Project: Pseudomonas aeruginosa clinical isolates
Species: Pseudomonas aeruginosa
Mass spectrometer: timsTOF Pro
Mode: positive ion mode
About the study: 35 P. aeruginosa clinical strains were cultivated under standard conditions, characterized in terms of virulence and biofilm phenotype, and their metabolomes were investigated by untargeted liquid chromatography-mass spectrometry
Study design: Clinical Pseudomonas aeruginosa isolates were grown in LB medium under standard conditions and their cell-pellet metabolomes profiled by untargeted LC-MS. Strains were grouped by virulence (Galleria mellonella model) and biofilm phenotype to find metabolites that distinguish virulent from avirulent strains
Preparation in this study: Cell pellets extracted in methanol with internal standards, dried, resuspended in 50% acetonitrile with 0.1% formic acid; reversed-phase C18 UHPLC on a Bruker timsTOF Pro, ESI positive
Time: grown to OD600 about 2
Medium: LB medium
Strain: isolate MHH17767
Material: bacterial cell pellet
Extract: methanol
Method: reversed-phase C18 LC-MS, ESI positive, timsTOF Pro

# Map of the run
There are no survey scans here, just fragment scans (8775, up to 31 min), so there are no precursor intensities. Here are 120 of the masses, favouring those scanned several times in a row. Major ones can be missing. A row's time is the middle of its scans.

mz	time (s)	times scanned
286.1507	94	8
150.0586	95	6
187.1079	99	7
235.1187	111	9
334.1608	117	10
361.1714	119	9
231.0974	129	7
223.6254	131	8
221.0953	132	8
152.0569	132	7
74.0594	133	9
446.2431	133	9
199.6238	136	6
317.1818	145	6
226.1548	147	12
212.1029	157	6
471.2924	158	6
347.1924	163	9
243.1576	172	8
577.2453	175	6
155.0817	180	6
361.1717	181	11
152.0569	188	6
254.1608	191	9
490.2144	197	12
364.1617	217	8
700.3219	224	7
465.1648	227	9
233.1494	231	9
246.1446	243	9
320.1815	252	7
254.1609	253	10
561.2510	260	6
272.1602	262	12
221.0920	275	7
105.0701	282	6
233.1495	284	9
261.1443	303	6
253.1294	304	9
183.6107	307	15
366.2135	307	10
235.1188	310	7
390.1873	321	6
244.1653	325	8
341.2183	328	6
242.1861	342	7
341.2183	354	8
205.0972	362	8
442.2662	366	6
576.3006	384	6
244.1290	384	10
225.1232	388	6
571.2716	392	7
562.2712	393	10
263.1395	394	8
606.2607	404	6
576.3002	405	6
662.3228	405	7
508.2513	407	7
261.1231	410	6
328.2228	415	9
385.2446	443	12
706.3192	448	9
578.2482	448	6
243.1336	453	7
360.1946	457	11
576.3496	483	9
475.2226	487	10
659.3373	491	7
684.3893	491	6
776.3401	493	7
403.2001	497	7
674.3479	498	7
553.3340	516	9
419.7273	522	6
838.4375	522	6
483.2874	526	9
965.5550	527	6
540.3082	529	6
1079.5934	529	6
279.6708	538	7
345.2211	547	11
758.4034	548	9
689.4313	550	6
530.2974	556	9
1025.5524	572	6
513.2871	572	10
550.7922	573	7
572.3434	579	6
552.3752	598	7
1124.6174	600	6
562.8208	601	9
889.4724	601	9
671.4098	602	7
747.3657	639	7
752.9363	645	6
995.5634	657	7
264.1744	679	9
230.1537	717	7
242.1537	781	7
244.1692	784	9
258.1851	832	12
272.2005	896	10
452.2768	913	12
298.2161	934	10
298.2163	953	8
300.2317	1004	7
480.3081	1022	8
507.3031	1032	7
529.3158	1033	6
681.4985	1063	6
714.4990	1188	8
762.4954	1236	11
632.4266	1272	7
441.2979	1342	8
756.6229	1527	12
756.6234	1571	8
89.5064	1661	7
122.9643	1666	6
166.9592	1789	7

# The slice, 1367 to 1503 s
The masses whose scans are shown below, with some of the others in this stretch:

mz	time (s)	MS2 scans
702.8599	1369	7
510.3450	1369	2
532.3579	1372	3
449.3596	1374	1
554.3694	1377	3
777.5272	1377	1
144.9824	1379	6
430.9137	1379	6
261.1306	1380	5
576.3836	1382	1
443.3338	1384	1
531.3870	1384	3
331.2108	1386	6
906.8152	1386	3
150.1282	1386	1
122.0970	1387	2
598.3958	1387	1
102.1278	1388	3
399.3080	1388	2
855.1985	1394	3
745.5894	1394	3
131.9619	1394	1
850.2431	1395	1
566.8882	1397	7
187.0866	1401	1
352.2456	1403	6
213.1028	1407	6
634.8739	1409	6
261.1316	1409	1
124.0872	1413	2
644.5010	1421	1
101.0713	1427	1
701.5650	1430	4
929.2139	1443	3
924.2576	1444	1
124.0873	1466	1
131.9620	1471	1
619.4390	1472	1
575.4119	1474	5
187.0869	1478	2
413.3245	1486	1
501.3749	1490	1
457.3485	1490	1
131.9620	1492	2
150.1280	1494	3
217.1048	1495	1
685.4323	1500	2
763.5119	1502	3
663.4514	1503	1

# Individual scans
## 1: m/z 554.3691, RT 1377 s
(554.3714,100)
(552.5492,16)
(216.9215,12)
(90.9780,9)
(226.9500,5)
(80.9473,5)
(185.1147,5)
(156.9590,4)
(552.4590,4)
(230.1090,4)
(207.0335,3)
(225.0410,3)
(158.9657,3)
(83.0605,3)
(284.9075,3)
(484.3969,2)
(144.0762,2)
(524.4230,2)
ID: By mass alone: 144.0762 C5H10N3O2+, 83.0605 C4H7N2+. Formula: undetermined. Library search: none.

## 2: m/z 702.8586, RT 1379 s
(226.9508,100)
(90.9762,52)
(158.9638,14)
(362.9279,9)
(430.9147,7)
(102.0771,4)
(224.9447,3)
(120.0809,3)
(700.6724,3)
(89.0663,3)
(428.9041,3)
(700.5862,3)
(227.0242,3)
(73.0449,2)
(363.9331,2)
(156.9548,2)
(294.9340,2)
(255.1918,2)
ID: Likely salt cluster ion. A better scan would help confirm this. Estimated probability 0.79.

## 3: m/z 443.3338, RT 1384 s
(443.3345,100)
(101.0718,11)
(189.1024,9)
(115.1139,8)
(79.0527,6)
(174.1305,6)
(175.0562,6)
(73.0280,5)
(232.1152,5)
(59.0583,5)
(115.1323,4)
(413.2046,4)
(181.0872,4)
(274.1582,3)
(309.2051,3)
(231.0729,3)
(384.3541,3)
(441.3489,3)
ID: By mass alone: 101.0718 C4H9N2O+, 73.0280 C3H5O2+. Formula: undetermined. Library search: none.

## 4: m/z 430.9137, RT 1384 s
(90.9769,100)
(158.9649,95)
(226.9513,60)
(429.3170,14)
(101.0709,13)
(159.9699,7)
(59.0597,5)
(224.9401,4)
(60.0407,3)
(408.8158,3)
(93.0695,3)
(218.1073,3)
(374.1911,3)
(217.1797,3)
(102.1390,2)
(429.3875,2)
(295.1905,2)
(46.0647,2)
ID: Likely salt cluster ion. Estimated probability 0.84.

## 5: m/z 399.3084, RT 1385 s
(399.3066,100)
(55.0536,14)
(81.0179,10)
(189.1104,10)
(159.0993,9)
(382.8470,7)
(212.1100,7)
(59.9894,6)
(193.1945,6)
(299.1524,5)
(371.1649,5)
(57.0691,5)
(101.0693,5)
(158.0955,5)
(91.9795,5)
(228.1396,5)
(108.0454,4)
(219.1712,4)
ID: By mass alone: 108.0454 C6H6NO+, 57.0691 C4H9+, 55.0536 C4H7+. Formula: undetermined. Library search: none.

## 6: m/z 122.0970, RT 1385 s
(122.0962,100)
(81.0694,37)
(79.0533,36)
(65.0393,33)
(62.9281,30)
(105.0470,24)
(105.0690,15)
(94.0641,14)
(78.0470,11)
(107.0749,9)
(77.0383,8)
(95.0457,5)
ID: Losses from the precursor: C2H7N to 77.0383. Fragment formulas: 105.0690 C8H9+, 81.0694 C6H9+, 65.0393 C5H5+. The ion is C8H12N+.

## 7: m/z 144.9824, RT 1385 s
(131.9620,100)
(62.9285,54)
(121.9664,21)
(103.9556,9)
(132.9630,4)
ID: Likely inorganic or metal-containing ion. Estimated probability 0.80.

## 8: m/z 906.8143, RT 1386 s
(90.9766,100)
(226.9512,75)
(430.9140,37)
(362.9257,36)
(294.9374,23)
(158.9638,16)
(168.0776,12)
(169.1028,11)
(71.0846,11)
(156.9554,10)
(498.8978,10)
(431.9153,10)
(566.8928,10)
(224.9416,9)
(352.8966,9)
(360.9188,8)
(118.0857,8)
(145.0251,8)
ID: By mass alone: 118.0857 C5H12NO2+, 71.0846 C5H11+. Formula: undetermined. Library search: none.

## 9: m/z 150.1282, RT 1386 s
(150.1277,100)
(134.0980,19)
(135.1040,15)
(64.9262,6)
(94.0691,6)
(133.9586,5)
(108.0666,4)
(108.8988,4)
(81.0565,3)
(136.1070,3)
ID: Best ion formula, uncertain: C10H16N+.

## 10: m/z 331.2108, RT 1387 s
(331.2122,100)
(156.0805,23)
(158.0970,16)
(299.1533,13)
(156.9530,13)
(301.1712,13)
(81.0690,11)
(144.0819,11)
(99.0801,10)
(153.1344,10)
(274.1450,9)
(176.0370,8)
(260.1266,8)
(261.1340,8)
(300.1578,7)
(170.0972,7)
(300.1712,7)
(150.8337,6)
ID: By mass alone: 156.0805 C11H10N+. Formula: undetermined. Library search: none.

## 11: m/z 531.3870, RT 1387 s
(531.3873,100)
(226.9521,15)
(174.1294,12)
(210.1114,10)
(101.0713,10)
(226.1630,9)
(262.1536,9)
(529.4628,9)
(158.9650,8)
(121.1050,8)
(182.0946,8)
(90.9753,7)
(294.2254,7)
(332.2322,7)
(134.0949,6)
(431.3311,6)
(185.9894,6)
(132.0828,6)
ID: By mass alone: 101.0713 C4H9N2O+. Formula: undetermined. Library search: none.

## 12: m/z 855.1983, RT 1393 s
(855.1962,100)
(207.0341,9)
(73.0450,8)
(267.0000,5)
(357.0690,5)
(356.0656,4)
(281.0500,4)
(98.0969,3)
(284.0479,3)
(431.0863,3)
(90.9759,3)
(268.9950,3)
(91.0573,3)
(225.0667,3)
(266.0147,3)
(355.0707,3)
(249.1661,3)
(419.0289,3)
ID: By mass alone: 98.0969 C6H12N+. Formula: undetermined. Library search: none.

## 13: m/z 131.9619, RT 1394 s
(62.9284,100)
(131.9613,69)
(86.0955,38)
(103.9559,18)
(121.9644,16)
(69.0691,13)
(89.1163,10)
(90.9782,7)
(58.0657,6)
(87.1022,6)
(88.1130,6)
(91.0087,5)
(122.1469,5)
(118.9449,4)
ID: Likely inorganic or metal-containing ion. A better scan would help confirm this. Estimated probability 0.75.

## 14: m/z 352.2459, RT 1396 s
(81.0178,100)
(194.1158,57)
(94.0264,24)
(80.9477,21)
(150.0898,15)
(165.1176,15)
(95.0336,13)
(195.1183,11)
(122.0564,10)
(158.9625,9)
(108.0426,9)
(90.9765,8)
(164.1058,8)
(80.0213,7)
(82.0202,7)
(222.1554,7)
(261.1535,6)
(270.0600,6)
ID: Likely formula C18H35NO4 ([M+Na]+, ion C18H35NNaO4+). A better scan would help confirm this. Estimated probability 0.70.
Ranked candidates for C18H35NO4 [M+Na]+:
- 0.11 CCCCCCCCC1OOC(CCCCCCCC(N)=O)O1 (in silico)
- 0.89 not listed

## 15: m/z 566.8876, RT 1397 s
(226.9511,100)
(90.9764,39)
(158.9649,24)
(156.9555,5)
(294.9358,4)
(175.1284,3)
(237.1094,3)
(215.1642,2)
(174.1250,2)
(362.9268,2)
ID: Likely salt cluster ion. Estimated probability 0.80.

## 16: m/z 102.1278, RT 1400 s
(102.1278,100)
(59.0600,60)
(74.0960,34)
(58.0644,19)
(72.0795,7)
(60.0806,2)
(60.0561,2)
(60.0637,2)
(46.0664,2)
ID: Losses from the precursor: C2H4 to 74.0960. Fragments: 74.0960 C4H12N+, 58.0644 C3H8N+. The ion is C6H16N+.

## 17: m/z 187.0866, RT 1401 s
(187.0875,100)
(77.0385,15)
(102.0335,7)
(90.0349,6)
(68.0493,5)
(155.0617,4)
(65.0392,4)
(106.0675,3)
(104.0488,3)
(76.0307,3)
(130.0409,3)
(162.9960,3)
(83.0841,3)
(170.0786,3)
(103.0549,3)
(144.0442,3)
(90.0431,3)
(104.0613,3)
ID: Fragments: 102.0335 C7H4N+, 77.0385 C6H5+. Likely formula C11H10N2O ([M+H]+, ion C11H11N2O+). Estimated probability 0.99.
Ranked candidates for C11H10N2O [M+H]+:
- 0.50 Deoxyvasicinone, O=c1c2ccccc2nc2n1CCC2
- 0.04 2-Methyl-6-phenyl-2,3-dihydropyridazin-3-one, Cn1nc(-c2ccccc2)ccc1=O
- 0.46 not listed

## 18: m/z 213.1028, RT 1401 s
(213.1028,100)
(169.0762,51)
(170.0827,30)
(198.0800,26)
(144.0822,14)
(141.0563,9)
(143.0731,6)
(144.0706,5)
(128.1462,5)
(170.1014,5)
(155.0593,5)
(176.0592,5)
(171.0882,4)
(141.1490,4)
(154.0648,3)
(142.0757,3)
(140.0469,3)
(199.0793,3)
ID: Likely formula C13H12N2O ([M+H]+, ion C13H13N2O+). A better scan would help confirm this. Estimated probability 0.84.
Ranked candidates for C13H12N2O [M+H]+:
- 0.27 Harmine, COc1ccc2c(c1)[nH]c1c(C)nccc12
- 0.09 6-Methoxyharman, COc1ccc2[nH]c3c(C)nccc3c2c1
- 0.03 7-methoxy-1-methyl-2H-pyrido[3,4-b]indole, COc1ccc2c3cc[nH]c(C)c-3nc2c1
- 0.61 not listed

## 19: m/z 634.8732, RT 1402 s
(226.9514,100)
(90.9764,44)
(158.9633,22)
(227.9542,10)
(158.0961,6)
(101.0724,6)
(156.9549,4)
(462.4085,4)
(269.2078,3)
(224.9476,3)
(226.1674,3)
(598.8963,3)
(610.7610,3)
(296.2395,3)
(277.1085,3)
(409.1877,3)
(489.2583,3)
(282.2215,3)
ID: Likely salt cluster ion. Estimated probability 0.80.

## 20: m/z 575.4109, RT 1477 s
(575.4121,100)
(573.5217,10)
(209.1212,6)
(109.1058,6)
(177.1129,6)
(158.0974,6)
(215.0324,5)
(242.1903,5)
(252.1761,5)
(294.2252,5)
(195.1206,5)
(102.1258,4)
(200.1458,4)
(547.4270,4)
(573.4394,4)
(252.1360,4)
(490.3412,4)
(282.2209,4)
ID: By mass alone: 158.0974 C11H12N+. Formula: undetermined. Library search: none.

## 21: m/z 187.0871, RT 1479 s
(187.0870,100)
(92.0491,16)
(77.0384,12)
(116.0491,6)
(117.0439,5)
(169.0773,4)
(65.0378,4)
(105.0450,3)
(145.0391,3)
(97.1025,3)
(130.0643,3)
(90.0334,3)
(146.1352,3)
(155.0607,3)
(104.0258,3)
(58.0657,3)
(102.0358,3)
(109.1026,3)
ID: Fragment formulas: 117.0439 C7H5N2+, 116.0491 C8H6N+, 105.0450 C6H5N2+, 92.0491 C6H6N+, 77.0384 C6H5+, 65.0378 C5H5+. Likely formula C11H10N2O ([M+H]+, ion C11H11N2O+). Estimated probability 0.94.
Ranked candidates for C11H10N2O [M+H]+:
- 0.26 Deoxyvasicinone, O=c1c2ccccc2nc2n1CCC2
- 0.03 1,3-dihydro-[1,4]oxazepino[4,3-a]benzimidazole, C1=Cn2c(nc3ccccc32)COC1
- 0.71 not listed

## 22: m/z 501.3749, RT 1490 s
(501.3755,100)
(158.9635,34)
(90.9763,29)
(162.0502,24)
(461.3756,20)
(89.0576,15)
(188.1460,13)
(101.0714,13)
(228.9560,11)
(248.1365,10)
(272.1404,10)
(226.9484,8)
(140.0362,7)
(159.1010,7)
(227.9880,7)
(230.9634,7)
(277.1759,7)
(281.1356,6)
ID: By mass alone: 101.0714 C4H9N2O+. Formula: undetermined. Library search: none.

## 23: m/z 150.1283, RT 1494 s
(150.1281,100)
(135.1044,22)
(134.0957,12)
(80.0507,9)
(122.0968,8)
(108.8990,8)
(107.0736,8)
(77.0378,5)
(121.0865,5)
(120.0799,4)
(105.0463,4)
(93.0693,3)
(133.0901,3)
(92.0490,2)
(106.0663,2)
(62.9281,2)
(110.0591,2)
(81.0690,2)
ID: Assigned product ions: 134.0957 C9H12N+, 122.0968 C8H12N+, 77.0378 C6H5+. The ion is C10H16N+. Estimated probability 0.99.

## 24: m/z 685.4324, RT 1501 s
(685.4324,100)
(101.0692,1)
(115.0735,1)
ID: The ion is C42H63NaO4P+. Another ion of the same compound would help confirm this.

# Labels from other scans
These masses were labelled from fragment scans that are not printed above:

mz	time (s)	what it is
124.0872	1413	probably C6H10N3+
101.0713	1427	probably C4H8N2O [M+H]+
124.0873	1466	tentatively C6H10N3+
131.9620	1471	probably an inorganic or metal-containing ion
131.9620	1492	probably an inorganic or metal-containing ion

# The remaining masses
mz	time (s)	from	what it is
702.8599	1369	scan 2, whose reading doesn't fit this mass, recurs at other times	unknown (perhaps background, or a peak's tail)
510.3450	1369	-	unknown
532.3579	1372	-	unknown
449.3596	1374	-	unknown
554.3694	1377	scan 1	unknown
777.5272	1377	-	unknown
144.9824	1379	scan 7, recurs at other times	probably an inorganic or metal-containing ion (perhaps background, or a peak's tail)
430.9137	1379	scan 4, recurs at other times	probably a salt cluster ion (perhaps background, or a peak's tail)
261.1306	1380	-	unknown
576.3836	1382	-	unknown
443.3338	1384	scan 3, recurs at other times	unknown (perhaps background, or a peak's tail)
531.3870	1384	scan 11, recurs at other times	unknown (perhaps background, or a peak's tail)
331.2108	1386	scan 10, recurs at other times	unknown (perhaps background, or a peak's tail)
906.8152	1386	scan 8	unknown
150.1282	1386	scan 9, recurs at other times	tentatively C10H16N+ (perhaps background, or a peak's tail)
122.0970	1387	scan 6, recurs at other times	probably C8H12N+ (perhaps background, or a peak's tail)
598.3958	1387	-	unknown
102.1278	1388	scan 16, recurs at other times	probably C6H16N+ (perhaps background, or a peak's tail)
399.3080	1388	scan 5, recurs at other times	unknown (perhaps background, or a peak's tail)
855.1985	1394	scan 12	unknown
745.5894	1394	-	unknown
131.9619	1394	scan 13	probably an inorganic or metal-containing ion
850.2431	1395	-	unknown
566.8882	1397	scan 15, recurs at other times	probably a salt cluster ion (perhaps background, or a peak's tail)
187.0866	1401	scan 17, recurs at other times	probably C11H10N2O [M+H]+ (perhaps background, or a peak's tail)
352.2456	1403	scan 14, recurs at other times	probably C18H35NO4 [M+Na]+ (perhaps background, or a peak's tail)
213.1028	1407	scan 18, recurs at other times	probably C13H12N2O [M+H]+ (perhaps background, or a peak's tail)
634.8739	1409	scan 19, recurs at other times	probably a salt cluster ion (perhaps background, or a peak's tail)
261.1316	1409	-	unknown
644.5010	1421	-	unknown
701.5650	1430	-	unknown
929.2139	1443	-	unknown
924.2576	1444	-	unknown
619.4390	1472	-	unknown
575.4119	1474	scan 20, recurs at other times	unknown (perhaps background, or a peak's tail)
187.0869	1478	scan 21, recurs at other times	probably C11H10N2O [M+H]+ (perhaps background, or a peak's tail)
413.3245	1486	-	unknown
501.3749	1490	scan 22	unknown
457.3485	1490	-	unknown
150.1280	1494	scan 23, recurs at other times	C10H16N+ (perhaps background, or a peak's tail)
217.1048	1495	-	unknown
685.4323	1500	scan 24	probably C42H63NaO4P+
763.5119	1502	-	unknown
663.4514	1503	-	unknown